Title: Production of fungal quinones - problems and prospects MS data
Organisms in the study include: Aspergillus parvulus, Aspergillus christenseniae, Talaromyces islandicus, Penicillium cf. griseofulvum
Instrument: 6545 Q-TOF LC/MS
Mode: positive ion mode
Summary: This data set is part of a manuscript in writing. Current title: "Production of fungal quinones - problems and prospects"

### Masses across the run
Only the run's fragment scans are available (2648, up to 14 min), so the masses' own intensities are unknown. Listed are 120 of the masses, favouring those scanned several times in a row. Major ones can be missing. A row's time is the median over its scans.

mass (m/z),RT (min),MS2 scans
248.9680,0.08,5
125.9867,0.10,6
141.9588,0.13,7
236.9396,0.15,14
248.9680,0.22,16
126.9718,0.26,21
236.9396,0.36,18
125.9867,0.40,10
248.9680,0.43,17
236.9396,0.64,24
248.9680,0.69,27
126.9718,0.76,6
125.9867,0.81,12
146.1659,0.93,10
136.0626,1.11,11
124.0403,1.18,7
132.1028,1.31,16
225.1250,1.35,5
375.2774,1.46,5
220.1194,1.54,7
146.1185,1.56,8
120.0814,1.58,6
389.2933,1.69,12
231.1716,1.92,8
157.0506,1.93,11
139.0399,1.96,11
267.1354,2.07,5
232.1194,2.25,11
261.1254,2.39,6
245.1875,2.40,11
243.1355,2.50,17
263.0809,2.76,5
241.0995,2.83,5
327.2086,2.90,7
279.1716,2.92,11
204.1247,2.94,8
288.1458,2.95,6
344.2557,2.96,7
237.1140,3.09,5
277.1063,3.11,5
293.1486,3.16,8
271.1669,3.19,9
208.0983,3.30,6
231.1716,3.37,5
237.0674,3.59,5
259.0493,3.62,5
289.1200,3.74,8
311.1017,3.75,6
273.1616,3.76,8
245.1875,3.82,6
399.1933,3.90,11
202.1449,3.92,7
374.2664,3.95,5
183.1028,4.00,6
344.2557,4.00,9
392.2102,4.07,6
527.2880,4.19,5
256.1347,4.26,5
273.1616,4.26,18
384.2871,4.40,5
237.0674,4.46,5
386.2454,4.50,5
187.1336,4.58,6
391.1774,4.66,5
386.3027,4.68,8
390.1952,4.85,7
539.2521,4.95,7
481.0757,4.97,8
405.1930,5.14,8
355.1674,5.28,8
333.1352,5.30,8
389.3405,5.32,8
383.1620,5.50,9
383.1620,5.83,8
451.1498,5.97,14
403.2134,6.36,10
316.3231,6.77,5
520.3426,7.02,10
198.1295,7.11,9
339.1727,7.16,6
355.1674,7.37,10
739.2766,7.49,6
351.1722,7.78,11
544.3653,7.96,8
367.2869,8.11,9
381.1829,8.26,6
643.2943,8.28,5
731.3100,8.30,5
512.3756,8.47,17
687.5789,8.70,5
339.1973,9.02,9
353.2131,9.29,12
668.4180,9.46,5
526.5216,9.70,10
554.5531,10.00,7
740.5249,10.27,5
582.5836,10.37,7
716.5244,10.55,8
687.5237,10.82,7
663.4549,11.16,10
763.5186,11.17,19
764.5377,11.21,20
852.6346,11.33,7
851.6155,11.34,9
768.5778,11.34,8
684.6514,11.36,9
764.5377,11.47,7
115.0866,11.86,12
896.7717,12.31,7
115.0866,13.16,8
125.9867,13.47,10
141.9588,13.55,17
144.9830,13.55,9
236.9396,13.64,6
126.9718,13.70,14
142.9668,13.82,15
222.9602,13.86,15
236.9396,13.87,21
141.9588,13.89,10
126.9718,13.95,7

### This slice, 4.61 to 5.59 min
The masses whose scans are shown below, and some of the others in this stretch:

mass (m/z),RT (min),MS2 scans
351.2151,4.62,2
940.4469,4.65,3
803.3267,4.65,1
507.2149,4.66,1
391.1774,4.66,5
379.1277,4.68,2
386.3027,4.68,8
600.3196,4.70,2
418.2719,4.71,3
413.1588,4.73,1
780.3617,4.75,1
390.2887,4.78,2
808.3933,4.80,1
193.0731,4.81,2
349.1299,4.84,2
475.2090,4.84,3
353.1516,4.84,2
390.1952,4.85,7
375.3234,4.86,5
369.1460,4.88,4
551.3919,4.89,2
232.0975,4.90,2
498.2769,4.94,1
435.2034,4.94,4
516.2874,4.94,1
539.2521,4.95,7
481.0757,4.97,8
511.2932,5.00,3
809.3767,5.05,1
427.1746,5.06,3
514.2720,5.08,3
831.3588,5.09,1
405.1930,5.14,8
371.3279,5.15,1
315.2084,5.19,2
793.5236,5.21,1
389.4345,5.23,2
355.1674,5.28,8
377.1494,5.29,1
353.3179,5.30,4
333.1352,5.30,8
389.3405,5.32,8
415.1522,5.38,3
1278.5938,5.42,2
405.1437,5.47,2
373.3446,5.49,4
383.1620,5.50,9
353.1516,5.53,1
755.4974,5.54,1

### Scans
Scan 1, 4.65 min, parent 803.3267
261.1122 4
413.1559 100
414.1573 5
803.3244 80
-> Ion C42H52NaO14+, likely [2M+Na]+ of C21H26O7; structure open. This ion alone may not settle the call.

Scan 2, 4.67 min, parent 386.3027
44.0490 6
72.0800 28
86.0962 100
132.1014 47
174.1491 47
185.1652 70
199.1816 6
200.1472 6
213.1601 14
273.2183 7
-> Ion C20H40N3O4+, likely [M+H]+ of C20H39N3O4; structure open.
Peaks:
- m/z 44.0490 C2H6N+
- m/z 72.0800 C4H10N+
- m/z 86.0962 C5H12N+
- m/z 132.1014 C6H14NO2+
- m/z 174.1491 C9H20NO2+
- m/z 185.1652 C10H21N2O+
- m/z 213.1601 C11H21N2O2+
- m/z 273.2183 C14H29N2O3+

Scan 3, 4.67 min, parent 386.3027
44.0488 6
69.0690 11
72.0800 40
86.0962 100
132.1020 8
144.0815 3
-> Ion C20H40N3O4+, likely [M+H]+ of C20H39N3O4; structure open. This scan alone may not settle the call.
Peaks:
- m/z 44.0488 C2H6N+
- m/z 69.0690 C5H9+
- m/z 72.0800 C4H10N+
- m/z 86.0962 C5H12N+
- m/z 132.1020 C6H14NO2+

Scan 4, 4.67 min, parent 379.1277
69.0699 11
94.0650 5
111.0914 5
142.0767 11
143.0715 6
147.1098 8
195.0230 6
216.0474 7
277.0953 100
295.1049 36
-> Best ion formula, uncertain: C19H20N2NaO5+. This ion alone may not settle the call.
Peaks:
- m/z 69.0699 C5H9+
- m/z 94.0650 C6H8N+
- m/z 111.0914 C6H11N2+
- m/z 142.0767 C11H10+•

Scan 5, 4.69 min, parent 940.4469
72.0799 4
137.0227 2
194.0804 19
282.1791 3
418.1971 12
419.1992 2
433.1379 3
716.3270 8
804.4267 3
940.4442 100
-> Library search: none. Formula: undetermined. Small ions: 72.0799 C4H10N+.

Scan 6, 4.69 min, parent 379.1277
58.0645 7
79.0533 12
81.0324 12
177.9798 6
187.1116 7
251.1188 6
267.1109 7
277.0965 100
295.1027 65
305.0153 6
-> Best ion formula, uncertain: C19H20N2NaO5+. This ion alone may not settle the call.
Peaks:
- m/z 58.0645 C3H8N+
- m/z 79.0533 C6H7+
- m/z 81.0324 C5H5O+
- m/z 187.1116 C13H15O+
- m/z 251.1188 C16H15N2O+
- m/z 277.0965 C17H13N2O2+
- m/z 295.1027 C15H16N2NaO3+ (C4H4O2 lost)

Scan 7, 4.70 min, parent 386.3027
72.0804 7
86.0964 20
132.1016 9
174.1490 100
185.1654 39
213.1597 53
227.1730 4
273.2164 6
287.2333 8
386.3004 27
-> Ion C20H40N3O4+, likely [M+H]+ of C20H39N3O4; structure open. Class: Polypeptides.
Peaks:
- m/z 72.0804 C4H10N+
- m/z 86.0964 C5H12N+
- m/z 132.1016 C6H14NO2+
- m/z 174.1490 C9H20NO2+
- m/z 185.1654 C10H21N2O+
- m/z 213.1597 C11H21N2O2+
- m/z 273.2164 C14H29N2O3+
- m/z 287.2333 C15H31N2O3+ (C5H9NO lost)
- m/z 386.3004 precursor

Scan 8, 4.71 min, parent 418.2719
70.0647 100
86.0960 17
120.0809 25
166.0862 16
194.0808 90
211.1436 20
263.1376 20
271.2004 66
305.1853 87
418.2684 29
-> Best ion formula, uncertain: C23H36N3O4+.
Peaks:
- m/z 70.0647 C4H8N+
- m/z 86.0960 C5H12N+
- m/z 120.0809 C8H10N+
- m/z 166.0862 C9H12NO2+
- m/z 194.0808 C10H12NO3+
- m/z 211.1436 C11H19N2O2+
- m/z 263.1376 C14H19N2O3+
- m/z 271.2004 C14H27N2O3+
- m/z 305.1853 C17H25N2O3+
- m/z 418.2684 precursor

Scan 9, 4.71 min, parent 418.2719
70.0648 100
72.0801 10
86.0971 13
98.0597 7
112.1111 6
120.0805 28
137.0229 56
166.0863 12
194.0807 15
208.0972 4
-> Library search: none. Candidate ion formulas, none certain: C23H36N3O4+ 0.26. Small ions: 120.0805 C8H10N+, 112.1111 C7H14N+, 86.0971 C5H12N+, 72.0801 C4H10N+, 70.0648 C4H8N+. Often a marker: 120.0805 (phenylalanine immonium), 70.0648 (proline immonium); isomers are possible.

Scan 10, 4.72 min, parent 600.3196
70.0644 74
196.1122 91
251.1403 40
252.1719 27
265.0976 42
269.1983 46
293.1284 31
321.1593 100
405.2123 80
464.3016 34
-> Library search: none. Formula: undetermined. Small ions: 70.0644 C4H8N+. Often a marker: 70.0644 (proline immonium); isomers are possible.

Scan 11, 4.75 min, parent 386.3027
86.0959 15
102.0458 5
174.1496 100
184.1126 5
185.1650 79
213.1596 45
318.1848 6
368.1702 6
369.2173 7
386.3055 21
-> Ion C20H40N3O4+, likely [M+H]+ of C20H39N3O4; structure open. Class: Polypeptides.
Peaks:
- m/z 86.0959 C5H12N+
- m/z 184.1126 C13H14N+
- m/z 185.1650 C10H21N2O+
- m/z 213.1596 C11H21N2O2+

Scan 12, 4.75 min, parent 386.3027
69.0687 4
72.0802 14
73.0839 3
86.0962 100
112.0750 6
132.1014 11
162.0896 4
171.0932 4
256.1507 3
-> Ion C20H40N3O4+, likely [M+H]+ of C20H39N3O4; structure open. Class: Polypeptides. This scan alone may not settle the call.
Peaks:
- m/z 72.0802 C4H10N+
- m/z 86.0962 C5H12N+
- m/z 112.0750 C6H10NO+
- m/z 132.1014 C6H14NO2+

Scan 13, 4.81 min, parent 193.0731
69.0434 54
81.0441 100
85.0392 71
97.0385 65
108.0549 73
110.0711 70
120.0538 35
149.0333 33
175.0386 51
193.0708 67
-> Composition C8H9N4O2+; not identified further. Possibly formed in the source.
Peaks:
- m/z 69.0434 C3H5N2+
- m/z 81.0441 C4H5N2+
- m/z 85.0392 C3H5N2O+
- m/z 97.0385 C4H5N2O+ (C4H4N2O lost)
- m/z 108.0549 C5H6N3+ (C3H3NO2 lost)
- m/z 110.0711 C5H8N3+ (C3HNO2 lost)
- m/z 149.0333 C7H5N2O2+ (CH4N2 lost)
- m/z 193.0708 precursor

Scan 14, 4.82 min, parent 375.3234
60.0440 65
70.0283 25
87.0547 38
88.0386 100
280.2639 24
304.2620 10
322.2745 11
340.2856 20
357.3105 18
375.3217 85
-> Ion C20H43N2O4+, likely [M+H]+ of C20H42N2O4; structure open.
Peaks:
- m/z 60.0440 C2H6NO+
- m/z 70.0283 C3H4NO+
- m/z 87.0547 C3H7N2O+
- m/z 88.0386 C3H6NO2+
- m/z 280.2639 C18H34NO+
- m/z 304.2620 C20H34NO+
- m/z 322.2745 C20H36NO2+ (2 H2O + NH3 lost)
- m/z 340.2856 C20H38NO3+ (H2O + NH3 lost)
- m/z 357.3105 C20H41N2O3+ (H2O lost)
- m/z 375.3217 precursor

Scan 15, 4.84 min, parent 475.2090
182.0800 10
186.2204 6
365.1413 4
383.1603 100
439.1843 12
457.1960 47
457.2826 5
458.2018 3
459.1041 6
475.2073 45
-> Best ion formula, uncertain: C24H31N2O8+.
Peaks:
- m/z 182.0800 C9H12NO3+
- m/z 383.1603 C21H23N2O5+ (C3H8O3 lost)
- m/z 439.1843 C24H27N2O6+ (2 H2O lost)
- m/z 457.1960 C24H29N2O7+ (H2O lost)
- m/z 475.2073 precursor

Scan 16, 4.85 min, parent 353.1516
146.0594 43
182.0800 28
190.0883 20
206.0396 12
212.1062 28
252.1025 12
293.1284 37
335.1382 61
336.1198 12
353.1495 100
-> Ion C20H21N2O4+, likely [M+H]+ of C20H20N2O4; structure open.
Peaks:
- m/z 146.0594 C9H8NO+
- m/z 182.0800 C9H12NO3+
- m/z 212.1062 C14H14NO+
- m/z 252.1025 C16H14NO2+
- m/z 293.1284 C18H17N2O2+ (C2H4O2 lost)
- m/z 335.1382 C20H19N2O3+ (H2O lost)
- m/z 336.1198 C20H18NO4+ (NH3 lost)
- m/z 353.1495 precursor

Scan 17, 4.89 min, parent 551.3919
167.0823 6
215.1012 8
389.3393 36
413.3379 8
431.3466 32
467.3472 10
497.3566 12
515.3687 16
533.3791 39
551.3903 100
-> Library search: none. Candidate ion formulas, none certain: C27H55N2O9+ 0.46. Mass differences fit H2O to 533.3791, 2 H2O to 515.3687, 3 H2O to 497.3566.

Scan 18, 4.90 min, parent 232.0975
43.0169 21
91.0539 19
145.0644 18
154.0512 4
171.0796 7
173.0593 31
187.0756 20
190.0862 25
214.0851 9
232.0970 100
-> Ion C13H14NO3+, likely [M+H]+ of C13H13NO3; structure open.
Peaks:
- m/z 43.0169 C2H3O+
- m/z 91.0539 C7H7+
- m/z 145.0644 C10H9O+ (C3H5NO2 lost)
- m/z 171.0796 C12H11O+ (CH3NO2 lost)
- m/z 173.0593 C11H9O2+ (C2H5NO lost)
- m/z 187.0756 C12H11O2+ (CH3NO lost)
- m/z 190.0862 C11H12NO2+ (C2H2O lost)
- m/z 214.0851 C13H12NO2+ (H2O lost)
- m/z 232.0970 precursor
Candidates for C13H13NO3 [M+H]+, with the chance of each:
- 0.23 3-acetyl-3-benzylpyrrolidine-2,5-dione, CC(=O)C1(Cc2ccccc2)CC(=O)NC1=O
- 0.06 3-acetyl-5-benzyl-5-hydroxy-1H-pyrrol-2-one, CC(=O)C1=CC(O)(Cc2ccccc2)NC1=O
- 0.03 CC(=O)C1=C(O)C(=O)NC1Cc1ccccc1 (in silico)
- 0.68 other

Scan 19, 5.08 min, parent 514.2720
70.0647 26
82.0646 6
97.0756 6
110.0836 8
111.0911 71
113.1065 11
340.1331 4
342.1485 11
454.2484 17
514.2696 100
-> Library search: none. Formula: undetermined. Mass differences fit C2H4O2 to 454.2484. Small ions: 113.1065 C6H13N2+, 111.0911 C6H11N2+, 97.0756 C5H9N2+, 82.0646 C5H8N+, 70.0647 C4H8N+. Often a marker: 70.0647 (proline immonium); isomers are possible.

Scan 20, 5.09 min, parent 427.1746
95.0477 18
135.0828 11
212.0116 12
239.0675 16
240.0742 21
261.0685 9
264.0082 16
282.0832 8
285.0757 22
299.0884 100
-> Ion C22H28NaO7+, likely [M+Na]+ of C22H28O7; structure open.
Peaks:
- m/z 239.0675 C13H12NaO3+
- m/z 240.0742 C13H13NaO3+•
- m/z 285.0757 C16H13O5+
- m/z 299.0884 C15H16NaO5+
Candidates for C22H28O7 [M+Na]+, with the chance of each:
- 0.45 Asteltoxin C, COc1cc(=O)oc(C=CC=CC=CC2OC3OC(C)C(C)(O)C3(C)C2O)c1C
- 0.55 other

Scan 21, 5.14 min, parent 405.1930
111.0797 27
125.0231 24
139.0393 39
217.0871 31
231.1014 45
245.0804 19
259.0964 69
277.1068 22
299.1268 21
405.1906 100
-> Ion C22H29O7+, likely [M+H]+ of C22H28O7; structure open. Class: Furofurans.
Peaks:
- m/z 111.0797 C7H11O+
- m/z 125.0231 C6H5O3+
- m/z 139.0393 C7H7O3+
- m/z 231.1014 C14H15O3+
- m/z 245.0804 C14H13O4+
- m/z 259.0964 C15H15O4+
- m/z 277.1068 C15H17O5+
- m/z 299.1268 C18H19O4+
- m/z 405.1906 precursor
Candidates for C22H28O7 [M+H]+, with the chance of each:
- 0.12 Asteltoxin C, COc1cc(=O)oc(C=CC=CC=CC2OC3OC(C)C(C)(O)C3(C)C2O)c1C
- 0.88 other

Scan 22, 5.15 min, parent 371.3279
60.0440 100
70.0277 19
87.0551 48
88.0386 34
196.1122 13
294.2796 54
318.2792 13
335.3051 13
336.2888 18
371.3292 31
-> Composition C21H43N2O3+; not identified further.
Peaks:
- m/z 60.0440 C2H6NO+
- m/z 70.0277 C3H4NO+
- m/z 87.0551 C3H7N2O+
- m/z 88.0386 C3H6NO2+
- m/z 294.2796 C19H36NO+ (C2H7NO2 lost)
- m/z 318.2792 C21H36NO+ (2 H2O + NH3 lost)
- m/z 335.3051 C21H39N2O+ (2 H2O lost)
- m/z 336.2888 C21H38NO2+ (H2O + NH3 lost)
- m/z 371.3292 precursor

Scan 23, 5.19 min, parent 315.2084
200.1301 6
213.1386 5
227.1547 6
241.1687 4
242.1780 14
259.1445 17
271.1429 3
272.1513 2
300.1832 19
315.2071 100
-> Composition C19H27N2O2+; not identified further.
Peaks:
- m/z 200.1301 C13H16N2+•
- m/z 213.1386 C14H17N2+
- m/z 227.1547 C15H19N2+ (C4H8O2 lost)
- m/z 241.1687 C16H21N2+ (C3H6O2 lost)
- m/z 242.1780 C16H22N2+•
- m/z 259.1445 C15H19N2O2+ (C4H8 lost)
- m/z 271.1429 C16H19N2O2+ (C3H8 lost)
- m/z 272.1513 C16H20N2O2+•
- m/z 300.1832 C18H24N2O2+•
- m/z 315.2071 precursor

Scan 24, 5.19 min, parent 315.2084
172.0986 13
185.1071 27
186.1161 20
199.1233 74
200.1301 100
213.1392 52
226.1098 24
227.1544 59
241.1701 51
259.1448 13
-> Ion C19H27N2O2+, likely [M+H]+ of C19H26N2O2; structure open.
Peaks:
- m/z 172.0986 C11H12N2+•
- m/z 185.1071 C12H13N2+
- m/z 199.1233 C13H15N2+
- m/z 200.1301 C13H16N2+•
- m/z 213.1392 C14H17N2+
- m/z 226.1098 C14H14N2O+•
- m/z 227.1544 C15H19N2+ (C4H8O2 lost)
- m/z 241.1701 C16H21N2+ (C3H6O2 lost)
- m/z 259.1448 C15H19N2O2+ (C4H8 lost)

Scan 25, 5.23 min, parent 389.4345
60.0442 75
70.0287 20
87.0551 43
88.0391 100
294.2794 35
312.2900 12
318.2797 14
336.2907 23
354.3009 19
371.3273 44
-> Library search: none. Formula: undetermined. Small ions: 88.0391 C3H6NO2+, 87.0551 C3H7N2O+, 70.0287 C3H4NO+, 60.0442 C2H6NO+.

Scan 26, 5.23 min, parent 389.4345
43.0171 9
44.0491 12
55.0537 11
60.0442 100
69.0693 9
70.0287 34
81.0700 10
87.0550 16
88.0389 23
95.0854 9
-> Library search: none. Formula: undetermined. Small ions: 95.0854 C7H11+, 88.0389 C3H6NO2+, 87.0550 C3H7N2O+, 81.0700 C6H9+, 70.0287 C3H4NO+, 69.0693 C5H9+, 60.0442 C2H6NO+, 55.0537 C4H7+, 44.0491 C2H6N+, 43.0171 C2H3O+.

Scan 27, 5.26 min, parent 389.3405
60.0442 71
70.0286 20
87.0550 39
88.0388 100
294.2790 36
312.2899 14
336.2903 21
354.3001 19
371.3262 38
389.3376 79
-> Ion C21H45N2O4+, likely [M+H]+ of C21H44N2O4; structure open.
Peaks:
- m/z 60.0442 C2H6NO+
- m/z 70.0286 C3H4NO+
- m/z 87.0550 C3H7N2O+
- m/z 88.0388 C3H6NO2+
- m/z 294.2790 C19H36NO+
- m/z 312.2899 C19H38NO2+ (C2H7NO2 lost)
- m/z 336.2903 C21H38NO2+ (2 H2O + NH3 lost)
- m/z 354.3001 C21H40NO3+ (H2O + NH3 lost)
- m/z 371.3262 C21H43N2O3+ (H2O lost)
- m/z 389.3376 precursor

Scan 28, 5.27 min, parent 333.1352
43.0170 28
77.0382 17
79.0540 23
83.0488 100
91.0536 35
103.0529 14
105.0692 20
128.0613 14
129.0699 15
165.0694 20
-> Ion C18H21O6+, likely [M+H]+ of C18H20O6; structure open.
Peaks:
- m/z 43.0170 C2H3O+
- m/z 77.0382 C6H5+
- m/z 79.0540 C6H7+
- m/z 83.0488 C5H7O+
- m/z 91.0536 C7H7+
- m/z 103.0529 C8H7+
- m/z 105.0692 C8H9+
- m/z 128.0613 C10H8+•
- m/z 129.0699 C10H9+
- m/z 165.0694 C13H9+

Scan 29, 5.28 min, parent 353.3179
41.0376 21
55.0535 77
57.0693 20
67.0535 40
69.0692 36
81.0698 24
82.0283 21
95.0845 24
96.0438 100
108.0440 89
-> Ion C21H41N2O2+, likely [M+H]+ of C21H40N2O2; structure open. This scan alone may not settle the call.
Peaks:
- m/z 41.0376 C3H5+
- m/z 55.0535 C4H7+
- m/z 57.0693 C4H9+
- m/z 67.0535 C5H7+
- m/z 69.0692 C5H9+
- m/z 81.0698 C6H9+
- m/z 82.0283 C4H4NO+
- m/z 95.0845 C7H11+
- m/z 96.0438 C5H6NO+
- m/z 108.0440 C6H6NO+

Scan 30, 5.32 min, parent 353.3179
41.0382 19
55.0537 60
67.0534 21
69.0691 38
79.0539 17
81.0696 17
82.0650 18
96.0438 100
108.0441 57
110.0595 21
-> Ion C21H41N2O2+, likely [M+H]+ of C21H40N2O2; structure open. This scan alone may not settle the call.
Peaks:
- m/z 41.0382 C3H5+
- m/z 55.0537 C4H7+
- m/z 67.0534 C5H7+
- m/z 69.0691 C5H9+
- m/z 79.0539 C6H7+
- m/z 81.0696 C6H9+
- m/z 82.0650 C5H8N+
- m/z 96.0438 C5H6NO+
- m/z 108.0441 C6H6NO+
- m/z 110.0595 C6H8NO+

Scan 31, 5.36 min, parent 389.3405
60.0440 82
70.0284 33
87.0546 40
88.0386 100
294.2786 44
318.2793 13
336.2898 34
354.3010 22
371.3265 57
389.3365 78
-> Ion C21H45N2O4+, likely [M+H]+ of C21H44N2O4; structure open.
Peaks:
- m/z 60.0440 C2H6NO+
- m/z 70.0284 C3H4NO+
- m/z 87.0546 C3H7N2O+
- m/z 88.0386 C3H6NO2+
- m/z 294.2786 C19H36NO+
- m/z 318.2793 C21H36NO+
- m/z 336.2898 C21H38NO2+ (2 H2O + NH3 lost)
- m/z 354.3010 C21H40NO3+ (H2O + NH3 lost)
- m/z 371.3265 C21H43N2O3+ (H2O lost)
- m/z 389.3365 precursor

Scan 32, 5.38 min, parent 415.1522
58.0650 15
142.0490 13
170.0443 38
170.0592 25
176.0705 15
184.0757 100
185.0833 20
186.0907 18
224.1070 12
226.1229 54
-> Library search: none. Candidate ion formulas, none certain: C21H23N2O7+ 0.31. Small ions: 142.0490 C6H8NO3+, 58.0650 C3H8N+.

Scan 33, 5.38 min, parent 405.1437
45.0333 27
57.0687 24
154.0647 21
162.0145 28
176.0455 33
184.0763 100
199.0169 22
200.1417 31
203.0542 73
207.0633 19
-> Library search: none. Candidate ion formulas, none certain: C18H21N4O7+ 0.10. Small ions: 57.0687 C4H9+, 45.0333 C2H5O+.

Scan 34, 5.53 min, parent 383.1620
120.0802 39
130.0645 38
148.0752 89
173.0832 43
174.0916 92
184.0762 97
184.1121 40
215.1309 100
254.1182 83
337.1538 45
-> Reads as calcium adduct ion (CaC17H29NO6+).

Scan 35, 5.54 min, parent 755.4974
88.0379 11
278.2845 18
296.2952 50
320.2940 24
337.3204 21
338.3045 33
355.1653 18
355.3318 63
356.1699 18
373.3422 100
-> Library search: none. Formula: undetermined.

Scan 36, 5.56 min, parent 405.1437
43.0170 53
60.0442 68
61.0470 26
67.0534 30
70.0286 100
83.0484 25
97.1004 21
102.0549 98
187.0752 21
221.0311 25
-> Ion C21H22N2NaO5+, likely [M+Na]+ of C21H22N2O5; structure open. This ion alone may not settle the call.
Peaks:
- m/z 43.0170 C2H3O+
- m/z 60.0442 C2H6NO+
- m/z 67.0534 C5H7+
- m/z 70.0286 C3H4NO+
- m/z 83.0484 C5H7O+
- m/z 97.1004 C7H13+
- m/z 102.0549 C4H8NO2+
- m/z 187.0752 C12H11O2+
- m/z 221.0311 C11H6N2NaO2+

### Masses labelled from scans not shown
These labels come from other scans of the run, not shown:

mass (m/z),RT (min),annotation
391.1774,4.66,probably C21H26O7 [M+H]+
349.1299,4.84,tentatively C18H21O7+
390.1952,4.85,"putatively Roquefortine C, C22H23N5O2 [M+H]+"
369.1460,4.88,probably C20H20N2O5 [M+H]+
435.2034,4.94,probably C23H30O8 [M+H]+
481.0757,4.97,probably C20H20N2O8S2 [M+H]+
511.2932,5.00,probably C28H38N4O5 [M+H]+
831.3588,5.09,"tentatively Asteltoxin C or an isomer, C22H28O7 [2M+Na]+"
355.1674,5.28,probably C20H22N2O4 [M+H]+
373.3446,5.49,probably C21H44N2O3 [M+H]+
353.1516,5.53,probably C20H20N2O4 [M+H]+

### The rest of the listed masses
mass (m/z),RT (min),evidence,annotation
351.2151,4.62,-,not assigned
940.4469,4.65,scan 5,not assigned
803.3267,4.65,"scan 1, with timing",probably [2M+Na]+ of the molecule that gives 391.1774 (C21H26O7)
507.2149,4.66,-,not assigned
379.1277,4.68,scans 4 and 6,tentatively C19H20N2NaO5+
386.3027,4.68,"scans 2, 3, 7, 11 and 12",probably C20H39N3O4 [M+H]+
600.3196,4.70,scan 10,not assigned
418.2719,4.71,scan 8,tentatively C23H36N3O4+
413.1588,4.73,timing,probably [M+Na]+ of the molecule that gives 391.1774 (C21H26O7)
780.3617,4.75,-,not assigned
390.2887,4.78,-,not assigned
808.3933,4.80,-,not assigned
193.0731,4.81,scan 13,C8H9N4O2+
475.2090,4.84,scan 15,tentatively C24H31N2O8+
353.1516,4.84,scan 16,probably C20H20N2O4 [M+H]+
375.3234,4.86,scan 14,probably C20H42N2O4 [M+H]+
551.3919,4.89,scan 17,not assigned
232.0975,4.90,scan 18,probably C13H13NO3 [M+H]+
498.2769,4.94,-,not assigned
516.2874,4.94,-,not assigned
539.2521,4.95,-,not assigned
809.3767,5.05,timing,probably [2M+H]+ of the molecule that gives 831.3588 (tentatively Asteltoxin C or an isomer)
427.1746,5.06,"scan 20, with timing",probably [M+Na]+ of the molecule that gives 831.3588 (tentatively Asteltoxin C or an isomer)
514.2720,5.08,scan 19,not assigned
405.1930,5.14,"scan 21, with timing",probably [M+H]+ of the molecule that gives 831.3588 (tentatively Asteltoxin C or an isomer)
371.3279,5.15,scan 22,C21H43N2O3+
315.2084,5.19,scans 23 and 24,probably C19H26N2O2 [M+H]+
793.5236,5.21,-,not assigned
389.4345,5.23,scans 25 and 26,not assigned
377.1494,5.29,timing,probably [M+Na]+ of the molecule that gives 355.1674 (C20H22N2O4)
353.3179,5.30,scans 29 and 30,probably C21H40N2O2 [M+H]+
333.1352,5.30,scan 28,probably C18H20O6 [M+H]+
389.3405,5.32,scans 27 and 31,probably C21H44N2O4 [M+H]+
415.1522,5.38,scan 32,not assigned
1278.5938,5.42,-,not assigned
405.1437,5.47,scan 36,probably C21H22N2O5 [M+Na]+
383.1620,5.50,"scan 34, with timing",probably [M+H]+ of the molecule that gives 405.1437 (C21H22N2O5)
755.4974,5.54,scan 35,not assigned

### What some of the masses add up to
- At 4.66 min, 3 masses probably come from one molecule, C21H26O7: 391.1774 [M+H]+, 413.1588 [M+Na]+ and 803.3267 [2M+Na]+.
- At 5.09 min, 4 masses probably come from one molecule, tentatively Asteltoxin C or an isomer (C22H28O7): 831.3588 [2M+Na]+, 405.1930 [M+H]+, 427.1746 [M+Na]+ and 809.3767 [2M+H]+.
- At 5.28 min, 2 masses probably come from one molecule, C20H22N2O4: 355.1674 [M+H]+ and 377.1494 [M+Na]+.
- At 5.47 min, 2 masses probably come from one molecule, C21H22N2O5: 405.1437 [M+Na]+ and 383.1620 [M+H]+.